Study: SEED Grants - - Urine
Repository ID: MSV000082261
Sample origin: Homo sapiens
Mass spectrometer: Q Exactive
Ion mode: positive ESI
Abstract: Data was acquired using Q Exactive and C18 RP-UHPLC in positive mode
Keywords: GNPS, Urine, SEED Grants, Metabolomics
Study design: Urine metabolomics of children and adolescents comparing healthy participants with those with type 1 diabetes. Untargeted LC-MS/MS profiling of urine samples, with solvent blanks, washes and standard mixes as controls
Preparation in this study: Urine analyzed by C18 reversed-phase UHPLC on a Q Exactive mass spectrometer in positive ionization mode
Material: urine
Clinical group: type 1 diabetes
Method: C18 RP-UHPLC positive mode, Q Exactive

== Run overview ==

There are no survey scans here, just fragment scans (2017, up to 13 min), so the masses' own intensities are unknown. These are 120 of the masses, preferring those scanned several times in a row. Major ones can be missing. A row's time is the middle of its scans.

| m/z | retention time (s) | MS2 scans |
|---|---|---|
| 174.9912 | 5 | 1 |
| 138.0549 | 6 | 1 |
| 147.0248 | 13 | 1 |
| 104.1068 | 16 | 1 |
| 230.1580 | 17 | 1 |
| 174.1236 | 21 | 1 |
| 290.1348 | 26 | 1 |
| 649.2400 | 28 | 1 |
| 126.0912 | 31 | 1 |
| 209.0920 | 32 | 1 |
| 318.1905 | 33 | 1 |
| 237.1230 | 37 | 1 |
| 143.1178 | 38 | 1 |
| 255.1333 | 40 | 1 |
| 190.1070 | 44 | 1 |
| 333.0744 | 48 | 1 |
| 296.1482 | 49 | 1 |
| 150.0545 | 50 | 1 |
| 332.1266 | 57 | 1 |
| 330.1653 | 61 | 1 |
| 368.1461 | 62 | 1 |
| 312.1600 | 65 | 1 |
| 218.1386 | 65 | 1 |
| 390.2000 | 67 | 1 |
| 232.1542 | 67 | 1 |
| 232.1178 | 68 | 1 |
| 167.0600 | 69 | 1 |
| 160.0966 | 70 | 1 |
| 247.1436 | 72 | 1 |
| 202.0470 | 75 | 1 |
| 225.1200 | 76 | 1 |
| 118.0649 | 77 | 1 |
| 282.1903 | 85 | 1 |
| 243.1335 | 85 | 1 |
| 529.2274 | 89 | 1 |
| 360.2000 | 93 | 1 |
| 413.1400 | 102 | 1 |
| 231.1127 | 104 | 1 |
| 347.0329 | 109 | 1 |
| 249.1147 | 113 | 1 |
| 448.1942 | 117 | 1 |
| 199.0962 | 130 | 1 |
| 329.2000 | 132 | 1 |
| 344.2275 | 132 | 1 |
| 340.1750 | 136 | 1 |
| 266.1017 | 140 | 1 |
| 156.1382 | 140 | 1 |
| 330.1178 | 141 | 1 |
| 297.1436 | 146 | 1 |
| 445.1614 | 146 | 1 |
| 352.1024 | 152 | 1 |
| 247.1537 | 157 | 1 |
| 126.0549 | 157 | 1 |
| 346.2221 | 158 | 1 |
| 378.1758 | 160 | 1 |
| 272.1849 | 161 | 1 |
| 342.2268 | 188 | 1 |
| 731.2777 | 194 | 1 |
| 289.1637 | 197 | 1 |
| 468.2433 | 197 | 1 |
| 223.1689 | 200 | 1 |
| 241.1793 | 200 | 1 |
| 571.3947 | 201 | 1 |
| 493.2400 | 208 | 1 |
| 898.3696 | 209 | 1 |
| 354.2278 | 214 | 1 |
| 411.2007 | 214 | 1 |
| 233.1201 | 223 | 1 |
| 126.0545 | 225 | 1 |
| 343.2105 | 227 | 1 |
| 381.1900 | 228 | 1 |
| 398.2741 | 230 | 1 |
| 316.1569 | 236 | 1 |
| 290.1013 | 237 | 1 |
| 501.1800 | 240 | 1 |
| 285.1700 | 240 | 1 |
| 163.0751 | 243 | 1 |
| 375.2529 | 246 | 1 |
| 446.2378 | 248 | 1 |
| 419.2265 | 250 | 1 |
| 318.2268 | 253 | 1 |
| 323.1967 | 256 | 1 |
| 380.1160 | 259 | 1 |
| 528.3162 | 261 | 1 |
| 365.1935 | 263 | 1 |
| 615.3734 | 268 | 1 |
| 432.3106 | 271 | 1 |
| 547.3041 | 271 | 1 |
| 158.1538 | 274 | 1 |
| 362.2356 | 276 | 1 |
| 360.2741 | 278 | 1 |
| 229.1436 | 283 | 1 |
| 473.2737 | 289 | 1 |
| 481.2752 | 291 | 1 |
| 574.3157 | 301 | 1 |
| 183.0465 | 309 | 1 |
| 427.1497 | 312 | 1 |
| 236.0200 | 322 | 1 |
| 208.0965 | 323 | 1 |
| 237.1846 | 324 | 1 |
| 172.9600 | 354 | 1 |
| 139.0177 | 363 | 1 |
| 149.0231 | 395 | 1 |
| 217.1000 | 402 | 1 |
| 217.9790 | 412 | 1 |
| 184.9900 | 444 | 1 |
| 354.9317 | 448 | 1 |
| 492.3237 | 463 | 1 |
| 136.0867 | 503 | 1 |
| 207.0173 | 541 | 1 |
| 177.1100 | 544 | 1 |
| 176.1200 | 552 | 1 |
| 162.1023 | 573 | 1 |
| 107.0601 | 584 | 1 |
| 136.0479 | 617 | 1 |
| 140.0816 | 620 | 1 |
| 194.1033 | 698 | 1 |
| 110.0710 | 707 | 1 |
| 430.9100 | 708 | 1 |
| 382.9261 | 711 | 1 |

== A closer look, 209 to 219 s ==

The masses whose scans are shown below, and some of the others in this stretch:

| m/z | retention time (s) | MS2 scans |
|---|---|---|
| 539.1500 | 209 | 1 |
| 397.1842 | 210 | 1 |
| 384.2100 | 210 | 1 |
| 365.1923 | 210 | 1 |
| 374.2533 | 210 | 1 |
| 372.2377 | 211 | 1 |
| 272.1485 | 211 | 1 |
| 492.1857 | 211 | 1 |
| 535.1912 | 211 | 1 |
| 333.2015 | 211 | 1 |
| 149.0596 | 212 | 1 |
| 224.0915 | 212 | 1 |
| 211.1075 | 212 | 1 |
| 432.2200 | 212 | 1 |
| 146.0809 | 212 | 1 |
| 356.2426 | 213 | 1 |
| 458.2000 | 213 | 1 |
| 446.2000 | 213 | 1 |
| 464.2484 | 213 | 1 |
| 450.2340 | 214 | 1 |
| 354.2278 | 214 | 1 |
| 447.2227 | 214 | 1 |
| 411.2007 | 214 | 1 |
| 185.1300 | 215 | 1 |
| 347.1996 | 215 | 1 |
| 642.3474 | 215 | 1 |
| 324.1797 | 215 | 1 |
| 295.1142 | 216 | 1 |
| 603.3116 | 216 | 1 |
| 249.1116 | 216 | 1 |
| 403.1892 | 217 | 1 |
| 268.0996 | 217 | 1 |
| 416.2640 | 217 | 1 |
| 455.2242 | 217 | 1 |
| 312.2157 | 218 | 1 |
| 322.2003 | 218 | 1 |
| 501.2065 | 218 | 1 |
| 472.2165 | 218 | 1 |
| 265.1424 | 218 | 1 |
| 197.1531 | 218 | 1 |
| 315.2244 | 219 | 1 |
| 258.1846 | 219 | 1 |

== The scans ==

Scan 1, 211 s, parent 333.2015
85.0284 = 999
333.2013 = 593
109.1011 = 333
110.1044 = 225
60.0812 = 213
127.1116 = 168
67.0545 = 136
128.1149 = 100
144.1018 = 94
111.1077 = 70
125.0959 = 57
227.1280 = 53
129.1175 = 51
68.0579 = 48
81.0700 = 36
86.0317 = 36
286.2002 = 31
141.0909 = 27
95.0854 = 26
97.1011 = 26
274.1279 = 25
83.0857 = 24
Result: Best ion formula, uncertain: C15H29N2O6+.
Peaks:
  60.0812 = C3H10N+
  67.0545 = C5H7+
  85.0284 = C4H5O2+
  109.1011 = C8H13+
  125.0959 = C8H13O+
  127.1116 = C8H15O+
  144.1018 = C7H14NO2+
  227.1280 = C12H19O4+
  333.2013 = C15H29N2O6+ (precursor)

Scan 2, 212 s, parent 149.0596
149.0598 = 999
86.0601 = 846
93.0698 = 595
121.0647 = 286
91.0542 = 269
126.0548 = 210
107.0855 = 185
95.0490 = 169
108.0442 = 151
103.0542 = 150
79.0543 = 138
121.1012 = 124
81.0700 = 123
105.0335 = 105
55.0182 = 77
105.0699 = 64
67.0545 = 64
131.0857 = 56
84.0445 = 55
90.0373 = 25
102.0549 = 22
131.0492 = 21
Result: Ion formula C9H9O2+; adduct and structure open.
Peaks:
  55.0182 = C3H3O+ (C6H6O lost)
  67.0545 = C5H7+ (C4H2O2 lost)
  79.0543 = C6H7+ (C3H2O2 lost)
  91.0542 = C7H7+ (C2H2O2 lost)
  93.0698 = C7H9+ (C2O2 lost)
  95.0490 = C6H7O+ (C3H2O lost)
  103.0542 = C8H7+ (CH2O2 lost)
  105.0335 = C7H5O+ (C2H4O lost)
  105.0699 = C8H9+ (CO2 lost)
  121.0647 = C8H9O+ (CO lost)
  149.0598 = C9H9O2+ (precursor)

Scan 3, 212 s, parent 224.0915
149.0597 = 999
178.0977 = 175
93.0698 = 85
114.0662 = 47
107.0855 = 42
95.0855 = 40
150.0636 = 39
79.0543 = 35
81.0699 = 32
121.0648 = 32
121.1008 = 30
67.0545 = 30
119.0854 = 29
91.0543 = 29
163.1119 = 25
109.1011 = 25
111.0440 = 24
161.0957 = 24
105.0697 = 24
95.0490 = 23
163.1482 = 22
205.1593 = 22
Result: Ion formula C11H14NO4+; adduct and structure open.
Peaks:
  93.0698 = C7H9+
  95.0855 = C7H11+
  107.0855 = C8H11+
  149.0597 = C9H9O2+ (C2H5NO2 lost)

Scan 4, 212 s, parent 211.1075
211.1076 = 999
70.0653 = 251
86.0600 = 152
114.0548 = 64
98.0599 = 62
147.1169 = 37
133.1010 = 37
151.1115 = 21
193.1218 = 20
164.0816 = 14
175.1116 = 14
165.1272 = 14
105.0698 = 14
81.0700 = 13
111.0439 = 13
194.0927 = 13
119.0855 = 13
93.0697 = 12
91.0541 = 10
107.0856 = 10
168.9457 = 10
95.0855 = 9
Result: Tentatively Cyclic-Pro-hyp, O=C1C2CC(O)CN2C(=O)C2CCCN12 or a related isomer (C10H14N2O3, [M+H]+). Likely class: Carboxylic acids and derivatives.
Peaks:
  70.0653 = C4H8N+
  81.0700 = C6H9+
  86.0600 = C4H8NO+
  91.0541 = C7H7+
  93.0697 = C7H9+
  98.0599 = C5H8NO+
  105.0698 = C8H9+
  107.0856 = C8H11+
  111.0439 = C6H7O2+
  114.0548 = C5H8NO2+ (C5H7NO lost)
  119.0855 = C9H11+ (CH4N2O3 lost)
  211.1076 = C10H15N2O3+ (precursor)

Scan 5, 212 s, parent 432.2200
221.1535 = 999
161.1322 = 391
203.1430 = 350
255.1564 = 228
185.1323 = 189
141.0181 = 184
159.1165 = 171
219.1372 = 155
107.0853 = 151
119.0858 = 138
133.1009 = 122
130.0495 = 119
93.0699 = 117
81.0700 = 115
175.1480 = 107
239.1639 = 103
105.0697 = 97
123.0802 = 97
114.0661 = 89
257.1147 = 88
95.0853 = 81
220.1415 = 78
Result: Likely formula C20H30O9 ([M+NH4]+, ion C20H34NO9+).
Peaks:
  81.0700 = C6H9+
  93.0699 = C7H9+
  95.0853 = C7H11+
  105.0697 = C8H9+
  107.0853 = C8H11+
  119.0858 = C9H11+
  123.0802 = C8H11O+
  133.1009 = C10H13+
  141.0181 = C6H5O4+
  159.1165 = C12H15+
  161.1322 = C12H17+
  175.1480 = C13H19+
  185.1323 = C14H17+
  203.1430 = C14H19O+
  219.1372 = C14H19O2+
  221.1535 = C14H21O2+
  239.1639 = C14H23O3+

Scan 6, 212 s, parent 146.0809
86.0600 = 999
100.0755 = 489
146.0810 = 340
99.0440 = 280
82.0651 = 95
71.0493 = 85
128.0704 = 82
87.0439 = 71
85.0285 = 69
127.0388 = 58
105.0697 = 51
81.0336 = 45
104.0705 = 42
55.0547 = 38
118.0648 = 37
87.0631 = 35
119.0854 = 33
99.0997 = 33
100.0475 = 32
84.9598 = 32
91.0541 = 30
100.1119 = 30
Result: Likely formula C6H11NO3 ([M+H]+, ion C6H12NO3+).
Peaks:
  71.0493 = C4H7O+ (C2H5NO2 lost)
  81.0336 = C5H5O+
  82.0651 = C5H8N+ (CH2O2 + H2O lost)
  85.0285 = C4H5O2+ (C2H7NO lost)
  86.0600 = C4H8NO+ (C2H4O2 lost)
  87.0439 = C4H7O2+ (C2H5NO lost)
  99.0440 = C5H7O2+ (CH5NO lost)
  100.0755 = C5H10NO+ (CH2O2 lost)
  104.0705 = C4H10NO2+ (C2H2O lost)
  128.0704 = C6H10NO2+ (H2O lost)
  146.0810 = C6H12NO3+ (precursor)

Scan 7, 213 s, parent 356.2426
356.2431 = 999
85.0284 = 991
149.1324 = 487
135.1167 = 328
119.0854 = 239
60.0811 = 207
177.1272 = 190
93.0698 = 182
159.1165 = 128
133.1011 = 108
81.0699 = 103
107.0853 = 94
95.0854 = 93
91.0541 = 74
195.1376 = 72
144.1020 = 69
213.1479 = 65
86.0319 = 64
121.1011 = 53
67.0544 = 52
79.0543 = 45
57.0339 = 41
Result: CAR 12:2;O, C19H33NO5, [M+H]+; acylcarnitine by its class-specific fragments.
Peaks:
  57.0339 = C3H5O+
  60.0811 = C3H10N+
  67.0544 = C5H7+
  79.0543 = C6H7+
  81.0699 = C6H9+
  85.0284 = C4H5O2+
  91.0541 = C7H7+
  93.0698 = C7H9+
  95.0854 = C7H11+
  107.0853 = C8H11+
  119.0854 = C9H11+
  121.1011 = C9H13+
  133.1011 = C10H13+
  135.1167 = C10H15+
  144.1020 = C7H14NO2+
  149.1324 = C11H17+
  159.1165 = C12H15+
  177.1272 = C12H17O+
  195.1376 = C12H19O2+
  213.1479 = C12H21O3+
  356.2431 = C19H34NO5+ (precursor)

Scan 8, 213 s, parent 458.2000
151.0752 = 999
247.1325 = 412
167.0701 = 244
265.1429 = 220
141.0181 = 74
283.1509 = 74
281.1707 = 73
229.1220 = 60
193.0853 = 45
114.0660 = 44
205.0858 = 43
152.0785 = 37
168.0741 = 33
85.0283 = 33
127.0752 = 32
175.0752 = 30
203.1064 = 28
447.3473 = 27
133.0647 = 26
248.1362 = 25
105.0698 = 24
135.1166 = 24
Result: Likely formula C21H28O10 ([M+NH4]+, ion C21H32NO10+). Likely class: Organooxygen compounds.
Candidates for C21H28O10 [M+NH4]+, with the chance of each:
  gamma-CEHC glucuronide, Cc1c(OC2OC(C(=O)O)C(O)C(O)C2O)cc2c(c1C)OC(C)(CCC(=O)O)CC2 0.45
  something else 0.55
Peaks:
  141.0181 = C6H5O4+
  151.0752 = C9H11O2+
  167.0701 = C9H11O3+
  193.0853 = C11H13O3+
  205.0858 = C12H13O3+
  229.1220 = C15H17O2+
  247.1325 = C15H19O3+
  265.1429 = C15H21O4+

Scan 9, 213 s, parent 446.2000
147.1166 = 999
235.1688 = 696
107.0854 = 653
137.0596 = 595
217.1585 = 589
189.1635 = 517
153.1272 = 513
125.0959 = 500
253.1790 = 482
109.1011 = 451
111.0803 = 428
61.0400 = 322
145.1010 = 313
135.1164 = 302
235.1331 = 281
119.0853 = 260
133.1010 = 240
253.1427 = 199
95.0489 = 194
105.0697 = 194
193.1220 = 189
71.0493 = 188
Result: Likely formula C20H28O10 ([M+NH4]+, ion C20H32NO10+).
Peaks:
  71.0493 = C4H7O+
  95.0489 = C6H7O+
  105.0697 = C8H9+
  107.0854 = C8H11+
  109.1011 = C8H13+
  111.0803 = C7H11O+
  119.0853 = C9H11+
  125.0959 = C8H13O+
  133.1010 = C10H13+
  135.1164 = C10H15+
  137.0596 = C8H9O2+
  145.1010 = C11H13+
  147.1166 = C11H15+
  153.1272 = C10H17O+
  189.1635 = C14H21+
  193.1220 = C12H17O2+
  217.1585 = C15H21O+
  235.1331 = C14H19O3+
  235.1688 = C15H23O2+
  253.1427 = C14H21O4+
  253.1790 = C15H25O3+

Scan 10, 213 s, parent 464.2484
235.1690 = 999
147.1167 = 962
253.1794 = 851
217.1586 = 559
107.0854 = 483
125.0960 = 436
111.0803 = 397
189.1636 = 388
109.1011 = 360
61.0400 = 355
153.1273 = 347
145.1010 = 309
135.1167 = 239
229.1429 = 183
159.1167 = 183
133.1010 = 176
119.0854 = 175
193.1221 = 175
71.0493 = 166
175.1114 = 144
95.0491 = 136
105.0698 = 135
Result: Likely formula C21H34O10 ([M+NH4]+, ion C21H38NO10+).
Peaks:
  71.0493 = C4H7O+
  95.0491 = C6H7O+
  105.0698 = C8H9+
  107.0854 = C8H11+
  109.1011 = C8H13+
  111.0803 = C7H11O+
  119.0854 = C9H11+
  125.0960 = C8H13O+
  133.1010 = C10H13+
  135.1167 = C10H15+
  145.1010 = C11H13+
  147.1167 = C11H15+
  153.1273 = C10H17O+
  159.1167 = C12H15+
  175.1114 = C12H15O+
  189.1636 = C14H21+
  193.1221 = C12H17O2+
  217.1586 = C15H21O+
  229.1429 = C12H21O4+
  235.1690 = C15H23O2+
  253.1794 = C15H25O3+

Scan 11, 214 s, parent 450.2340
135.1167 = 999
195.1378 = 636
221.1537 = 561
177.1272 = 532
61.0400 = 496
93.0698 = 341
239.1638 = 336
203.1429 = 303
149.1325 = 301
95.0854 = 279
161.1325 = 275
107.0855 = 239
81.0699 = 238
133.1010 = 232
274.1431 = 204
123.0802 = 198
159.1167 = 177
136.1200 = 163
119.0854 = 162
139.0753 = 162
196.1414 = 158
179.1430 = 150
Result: Likely formula C20H32O10 ([M+NH4]+, ion C20H36NO10+). This scan alone may not settle the call.
Peaks:
  81.0699 = C6H9+
  93.0698 = C7H9+
  95.0854 = C7H11+
  107.0855 = C8H11+
  119.0854 = C9H11+
  123.0802 = C8H11O+
  133.1010 = C10H13+
  135.1167 = C10H15+
  139.0753 = C8H11O2+
  149.1325 = C11H17+
  159.1167 = C12H15+
  161.1325 = C12H17+
  177.1272 = C12H17O+
  179.1430 = C12H19O+
  195.1378 = C12H19O2+
  203.1429 = C14H19O+
  221.1537 = C14H21O2+
  239.1638 = C14H23O3+

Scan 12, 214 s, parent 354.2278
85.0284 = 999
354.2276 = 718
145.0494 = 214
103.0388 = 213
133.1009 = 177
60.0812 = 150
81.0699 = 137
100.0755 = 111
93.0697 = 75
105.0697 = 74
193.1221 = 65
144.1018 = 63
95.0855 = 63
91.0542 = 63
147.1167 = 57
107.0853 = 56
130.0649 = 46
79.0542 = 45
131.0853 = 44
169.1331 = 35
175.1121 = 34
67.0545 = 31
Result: Fragments are those of a acylcarnitine. Mass fits CAR 12:3;O, C19H31NO5, as [M+H]+. The places of the oxygens and of any double bond are not determined.
Peaks:
  60.0812 = C3H10N+
  79.0542 = C6H7+
  81.0699 = C6H9+
  85.0284 = C4H5O2+
  91.0542 = C7H7+
  93.0697 = C7H9+
  95.0855 = C7H11+
  100.0755 = C5H10NO+
  103.0388 = C4H7O3+
  105.0697 = C8H9+
  107.0853 = C8H11+
  130.0649 = C9H8N+
  131.0853 = C10H11+
  133.1009 = C10H13+
  144.1018 = C7H14NO2+
  145.0494 = C6H9O4+
  147.1167 = C11H15+
  193.1221 = C12H17O2+
  354.2276 = C19H32NO5+ (precursor)

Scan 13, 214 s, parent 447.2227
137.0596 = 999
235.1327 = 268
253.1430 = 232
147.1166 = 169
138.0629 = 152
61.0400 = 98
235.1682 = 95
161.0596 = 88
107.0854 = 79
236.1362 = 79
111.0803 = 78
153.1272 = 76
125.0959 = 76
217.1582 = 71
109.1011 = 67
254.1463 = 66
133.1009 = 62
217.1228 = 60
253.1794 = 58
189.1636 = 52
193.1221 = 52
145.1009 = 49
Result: Likely formula C21H34O10 ([M+H]+, ion C21H35O10+).
Peaks:
  107.0854 = C8H11+
  109.1011 = C8H13+
  111.0803 = C7H11O+
  125.0959 = C8H13O+
  133.1009 = C10H13+
  137.0596 = C8H9O2+
  145.1009 = C11H13+
  147.1166 = C11H15+
  153.1272 = C10H17O+
  161.0596 = C10H9O2+
  189.1636 = C14H21+
  193.1221 = C12H17O2+
  217.1228 = C14H17O2+
  217.1582 = C15H21O+
  235.1327 = C14H19O3+
  235.1682 = C15H23O2+
  253.1430 = C14H21O4+
  253.1794 = C15H25O3+

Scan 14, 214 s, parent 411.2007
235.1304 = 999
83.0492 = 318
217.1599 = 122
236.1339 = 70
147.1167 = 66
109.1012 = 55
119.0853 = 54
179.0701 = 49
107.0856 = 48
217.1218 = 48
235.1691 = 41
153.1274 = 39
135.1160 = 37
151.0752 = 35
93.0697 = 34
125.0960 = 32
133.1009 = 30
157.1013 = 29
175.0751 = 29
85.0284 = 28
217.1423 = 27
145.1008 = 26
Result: Best ion formula, uncertain: C21H31O8+. This scan alone may not settle the call. Some main peaks are unassigned, so the spectrum may be mixed.

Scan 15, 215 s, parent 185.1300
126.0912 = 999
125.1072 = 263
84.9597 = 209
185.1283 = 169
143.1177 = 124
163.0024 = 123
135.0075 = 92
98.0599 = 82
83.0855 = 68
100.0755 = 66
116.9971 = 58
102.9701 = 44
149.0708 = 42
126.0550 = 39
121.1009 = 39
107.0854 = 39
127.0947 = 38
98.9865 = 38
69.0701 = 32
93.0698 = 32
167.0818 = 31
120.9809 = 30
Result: Likely formula C9H16N2O2 ([M+H]+, ion C9H17N2O2+).
Peaks:
  83.0855 = C6H11+
  98.0599 = C5H8NO+ (C4H9NO lost)
  100.0755 = C5H10NO+ (C4H7NO lost)
  125.1072 = C7H13N2+ (C2H4O2 lost)
  126.0912 = C7H12NO+ (C2H5NO lost)
  143.1177 = C7H15N2O+ (C2H2O lost)
  185.1283 = C9H17N2O2+ (precursor)

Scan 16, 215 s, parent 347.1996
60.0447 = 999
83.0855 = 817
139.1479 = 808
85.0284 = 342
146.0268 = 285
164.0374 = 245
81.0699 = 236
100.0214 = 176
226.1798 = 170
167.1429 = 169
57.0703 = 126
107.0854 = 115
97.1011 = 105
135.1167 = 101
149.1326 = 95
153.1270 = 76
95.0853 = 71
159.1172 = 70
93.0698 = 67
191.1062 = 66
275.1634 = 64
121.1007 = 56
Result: Ranked ion formulas (unconfirmed): C16H31N2O4S+, score 0.55. If right, neutral C16H30N2O4S, [M+H]+. If C16H31N2O4S+: fragment formulas: 226.1798 C13H24NO2+, 167.1429 C11H19O+, 164.0374 C5H10NO3S+, 159.1172 C12H15+, 153.1270 C10H17O+, 149.1326 C11H17+, 146.0268 C5H8NO2S+, 139.1479 C10H19+, 135.1167 C10H15+, 121.1007 C9H13+, 107.0854 C8H11+, 100.0214 C4H6NS+, 97.1011 C7H13+, 95.0853 C7H11+, 93.0698 C7H9+, 85.0284 C4H5O2+, 83.0855 C6H11+, 81.0699 C6H9+, 60.0447 C2H6NO+, 57.0703 C4H9+. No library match.

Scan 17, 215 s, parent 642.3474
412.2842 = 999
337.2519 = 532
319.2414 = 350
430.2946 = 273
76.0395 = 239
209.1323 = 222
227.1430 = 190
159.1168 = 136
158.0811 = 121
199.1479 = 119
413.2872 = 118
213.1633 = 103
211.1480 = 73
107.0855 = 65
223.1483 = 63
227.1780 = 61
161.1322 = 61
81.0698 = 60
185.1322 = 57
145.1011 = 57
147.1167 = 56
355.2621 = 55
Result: Tentatively CC(CCC(=O)NCC(=O)O)C1CCC2C3C(O)CC4CC(OC5OC(C(=O)O)C(O)C(O)C5O)CCC4(C)C3CC(O)C12C or a related isomer (C32H51NO12, [M+H]+). Likely class: Steroids and steroid derivatives.
Candidates for C32H51NO12 [M+H]+, with the chance of each:
  CC(CCC(=O)NCC(=O)O)C1CCC2C3C(O)CC4CC(OC5OC(C(=O)O)C(O)C(O)C5O)CCC4(C)C3CC(O)C12C 0.19
  CC(CCC(=O)NCC(=O)O)C1CCC2C3CCC4CC(OC5OC(C(=O)O)C(O)C(O)C5O)CC(O)C4(C)C3CC(O)C12C 0.04
  CC(CCC(=O)NCC(=O)O)C1CCC2C3C(O)CC4CC(O)CCC4(C)C3CC(OC3OC(C(=O)O)C(O)C(O)C3O)C12C (in silico) 0.03
  something else 0.74
Peaks:
  76.0395 = C2H6NO2+
  81.0698 = C6H9+
  107.0855 = C8H11+
  145.1011 = C11H13+
  147.1167 = C11H15+
  158.0811 = C7H12NO3+
  159.1168 = C12H15+
  161.1322 = C12H17+
  185.1322 = C14H17+
  199.1479 = C15H19+
  209.1323 = C16H17+
  211.1480 = C16H19+
  213.1633 = C16H21+
  223.1483 = C17H19+
  227.1430 = C16H19O+
  227.1780 = C17H23+
  319.2414 = C24H31+
  337.2519 = C24H33O+
  355.2621 = C24H35O2+
  412.2842 = C26H38NO3+
  430.2946 = C26H40NO4+

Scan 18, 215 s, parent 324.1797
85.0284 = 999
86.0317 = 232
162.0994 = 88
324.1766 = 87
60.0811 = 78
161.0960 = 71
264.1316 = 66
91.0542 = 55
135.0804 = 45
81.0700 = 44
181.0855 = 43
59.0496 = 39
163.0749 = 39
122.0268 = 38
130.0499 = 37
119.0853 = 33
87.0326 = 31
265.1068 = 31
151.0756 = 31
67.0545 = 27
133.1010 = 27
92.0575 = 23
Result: Ion formula C17H26NO5+; adduct and structure open. Likely class: Fatty Acyls.
Peaks:
  60.0811 = C3H10N+
  81.0700 = C6H9+
  85.0284 = C4H5O2+
  91.0542 = C7H7+
  135.0804 = C9H11O+
  161.0960 = C11H13O+
  181.0855 = C10H13O3+
  324.1766 = C17H26NO5+ (precursor)

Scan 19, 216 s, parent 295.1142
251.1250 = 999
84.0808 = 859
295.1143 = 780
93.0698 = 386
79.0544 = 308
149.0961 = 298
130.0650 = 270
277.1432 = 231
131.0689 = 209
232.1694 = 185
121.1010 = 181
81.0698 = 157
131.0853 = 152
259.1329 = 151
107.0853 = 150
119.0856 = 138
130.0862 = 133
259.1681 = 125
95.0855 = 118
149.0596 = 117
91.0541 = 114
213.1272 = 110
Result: Precursor loses CO2 to 251.1250. Fragments with one fitting formula: 149.0961 C10H13O+, 131.0853 C10H11+, 130.0862 C6H12NO2+, 121.1010 C9H13+, 119.0856 C9H11+, 107.0853 C8H11+, 95.0855 C7H11+, 93.0698 C7H9+, 91.0541 C7H7+, 84.0808 C5H10N+, 81.0698 C6H9+, 79.0544 C6H7+. Commonly read as 84.0808 (lysine or pipecolate immonium), though other structures fit. No confident formula. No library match.

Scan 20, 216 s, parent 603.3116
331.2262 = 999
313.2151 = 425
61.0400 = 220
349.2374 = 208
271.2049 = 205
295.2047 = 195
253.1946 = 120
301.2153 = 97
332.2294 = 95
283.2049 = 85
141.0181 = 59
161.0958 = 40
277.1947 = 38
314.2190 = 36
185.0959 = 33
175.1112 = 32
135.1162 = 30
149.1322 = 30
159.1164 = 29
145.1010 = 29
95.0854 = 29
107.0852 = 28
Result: Ranked ion formulas (unconfirmed): C28H47N2O12+, score 0.26. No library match.

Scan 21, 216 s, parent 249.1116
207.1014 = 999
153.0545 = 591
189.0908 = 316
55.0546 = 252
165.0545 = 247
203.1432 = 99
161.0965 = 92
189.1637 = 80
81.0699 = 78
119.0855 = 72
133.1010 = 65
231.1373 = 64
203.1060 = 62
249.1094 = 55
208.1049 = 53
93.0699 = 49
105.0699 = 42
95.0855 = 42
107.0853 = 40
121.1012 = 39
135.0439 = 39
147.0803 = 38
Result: Ion formula C14H17O4+; adduct and structure open.
Peaks:
  55.0546 = C4H7+
  81.0699 = C6H9+
  93.0699 = C7H9+
  95.0855 = C7H11+
  105.0699 = C8H9+
  107.0853 = C8H11+
  119.0855 = C9H11+
  133.1010 = C10H13+
  153.0545 = C8H9O3+ (C6H8O lost)
  161.0965 = C11H13O+ (C3H4O3 lost)
  165.0545 = C9H9O3+ (C5H8O lost)
  189.0908 = C12H13O2+ (C2H4O2 lost)
  203.1060 = C13H15O2+ (CH2O2 lost)
  207.1014 = C12H15O3+ (C2H2O lost)
  249.1094 = C14H17O4+ (precursor)

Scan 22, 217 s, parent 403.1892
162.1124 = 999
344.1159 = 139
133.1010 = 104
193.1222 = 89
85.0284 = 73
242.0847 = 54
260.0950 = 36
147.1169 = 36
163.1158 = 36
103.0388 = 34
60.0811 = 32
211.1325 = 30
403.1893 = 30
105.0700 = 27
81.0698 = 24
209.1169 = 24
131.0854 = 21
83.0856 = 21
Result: Precursor loses C3H9N to 344.1159. Fragments with one fitting formula: 162.1124 C7H16NO3+, 133.1010 C10H13+, 85.0284 C4H5O2+. Ranked ion formulas (unconfirmed): C18H31N2O6S+, score 0.38. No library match.

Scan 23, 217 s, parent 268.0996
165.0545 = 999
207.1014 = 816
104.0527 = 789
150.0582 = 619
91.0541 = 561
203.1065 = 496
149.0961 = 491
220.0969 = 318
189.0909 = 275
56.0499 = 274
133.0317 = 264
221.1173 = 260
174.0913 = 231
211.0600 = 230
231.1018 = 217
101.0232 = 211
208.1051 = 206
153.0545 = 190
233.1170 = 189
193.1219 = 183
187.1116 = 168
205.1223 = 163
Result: Likely formula C13H17NO3S ([M+H]+, ion C13H18NO3S+). Likely class: Carboxylic acids and derivatives. This scan alone may not settle the call.
Candidates for C13H17NO3S [M+H]+, with the chance of each:
  N-phenylacetyl-methionine, CSCCC(NC(=O)Cc1ccccc1)C(=O)O 0.18
  something else 0.82
Peaks:
  56.0499 = C3H6N+
  91.0541 = C7H7+
  101.0232 = C4H5O3+
  104.0527 = C4H10NS+
  133.0317 = C5H9O2S+
  149.0961 = C10H13O+
  150.0582 = C5H12NO2S+
  153.0545 = C8H9O3+
  165.0545 = C9H9O3+
  174.0913 = C11H12NO+ (C2H6O2S lost)
  187.1116 = C13H15O+ (H3NO2S lost)
  189.0909 = C12H13O2+ (CH5NOS lost)
  193.1219 = C12H17O2+ (CHNOS lost)
  203.1065 = C13H15O2+ (H3NOS lost)
  205.1223 = C13H17O2+ (HNOS lost)
  207.1014 = C12H15O3+ (CH3NS lost)
  220.0969 = C12H14NO3+ (CH4S lost)
  221.1173 = C13H17O3+ (HNS lost)

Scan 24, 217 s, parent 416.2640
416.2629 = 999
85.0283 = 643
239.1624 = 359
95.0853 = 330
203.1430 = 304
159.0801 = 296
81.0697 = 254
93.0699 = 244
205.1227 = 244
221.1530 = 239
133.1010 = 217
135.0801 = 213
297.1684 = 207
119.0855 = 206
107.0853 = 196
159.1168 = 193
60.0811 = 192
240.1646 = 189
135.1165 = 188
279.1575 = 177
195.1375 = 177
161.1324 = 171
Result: Best ion formula, uncertain: C21H38NO7+.
Peaks:
  60.0811 = C3H10N+
  81.0697 = C6H9+
  85.0283 = C4H5O2+
  93.0699 = C7H9+
  95.0853 = C7H11+
  107.0853 = C8H11+
  119.0855 = C9H11+
  133.1010 = C10H13+
  135.0801 = C9H11O+
  135.1165 = C10H15+
  159.0801 = C11H11O+
  159.1168 = C12H15+
  161.1324 = C12H17+
  195.1375 = C12H19O2+
  203.1430 = C14H19O+
  205.1227 = C13H17O2+
  221.1530 = C14H21O2+
  297.1684 = C16H25O5+
  416.2629 = C21H38NO7+ (precursor)

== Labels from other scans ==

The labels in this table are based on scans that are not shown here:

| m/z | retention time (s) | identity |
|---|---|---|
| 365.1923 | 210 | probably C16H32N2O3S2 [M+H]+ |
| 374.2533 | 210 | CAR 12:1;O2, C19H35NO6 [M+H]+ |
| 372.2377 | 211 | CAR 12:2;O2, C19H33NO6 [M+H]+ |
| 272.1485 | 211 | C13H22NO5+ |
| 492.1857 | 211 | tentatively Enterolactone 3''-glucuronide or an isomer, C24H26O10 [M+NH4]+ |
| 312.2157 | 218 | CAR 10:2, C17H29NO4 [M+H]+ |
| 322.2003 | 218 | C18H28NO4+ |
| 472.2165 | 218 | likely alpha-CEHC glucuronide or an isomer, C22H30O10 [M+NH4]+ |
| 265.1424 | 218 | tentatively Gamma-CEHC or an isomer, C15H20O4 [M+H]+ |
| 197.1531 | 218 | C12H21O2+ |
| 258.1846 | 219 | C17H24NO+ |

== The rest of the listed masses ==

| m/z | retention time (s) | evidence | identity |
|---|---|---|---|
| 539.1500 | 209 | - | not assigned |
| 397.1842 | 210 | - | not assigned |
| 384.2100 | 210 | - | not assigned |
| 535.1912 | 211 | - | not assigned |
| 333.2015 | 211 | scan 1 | tentatively C15H29N2O6+ |
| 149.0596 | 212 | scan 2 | C9H9O2+ |
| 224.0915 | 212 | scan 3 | C11H14NO4+ |
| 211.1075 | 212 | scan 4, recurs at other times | tentatively Cyclic-Pro-hyp or an isomer, C10H14N2O3 [M+H]+ (perhaps background, or a peak's tail) |
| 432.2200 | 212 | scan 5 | probably C20H30O9 [M+NH4]+ |
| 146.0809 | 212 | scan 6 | probably C6H11NO3 [M+H]+ |
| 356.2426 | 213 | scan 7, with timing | CAR 12:2;O, C19H33NO5 [M+H]+, though it may just be [M+H-H2O]+ of the molecule that gives 374.2533 (CAR 12:1;O2) |
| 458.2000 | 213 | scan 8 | probably C21H28O10 [M+NH4]+ |
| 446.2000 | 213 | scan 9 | probably C20H28O10 [M+NH4]+ |
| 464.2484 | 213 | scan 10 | probably C21H34O10 [M+NH4]+ |
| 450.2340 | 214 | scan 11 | probably C20H32O10 [M+NH4]+ |
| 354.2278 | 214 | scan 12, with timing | CAR 12:3;O, C19H31NO5 [M+H]+, though it may just be [M+H-H2O]+ of the molecule that gives 372.2377 (CAR 12:2;O2) |
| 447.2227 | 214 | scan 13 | probably C21H34O10 [M+H]+ |
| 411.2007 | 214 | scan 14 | tentatively C21H31O8+ (the spectrum may be mixed) |
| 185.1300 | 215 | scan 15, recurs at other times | probably C9H16N2O2 [M+H]+ (perhaps background, or a peak's tail) |
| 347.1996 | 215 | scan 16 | not assigned |
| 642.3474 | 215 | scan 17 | tentatively CC(CCC(=O)NCC(=O)O)C1CCC2C3C(O)CC4CC(OC5OC(C(=O)O)C(O)C(O)C5O)CCC4(C)C3CC(O)C12C or an isomer, C32H51NO12 [M+H]+ |
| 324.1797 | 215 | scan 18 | C17H26NO5+ |
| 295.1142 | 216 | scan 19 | not assigned |
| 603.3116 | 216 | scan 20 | not assigned |
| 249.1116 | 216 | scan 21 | C14H17O4+ |
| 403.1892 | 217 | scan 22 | not assigned |
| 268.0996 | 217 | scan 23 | probably C13H17NO3S [M+H]+ |
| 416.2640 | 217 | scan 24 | tentatively C21H38NO7+ |
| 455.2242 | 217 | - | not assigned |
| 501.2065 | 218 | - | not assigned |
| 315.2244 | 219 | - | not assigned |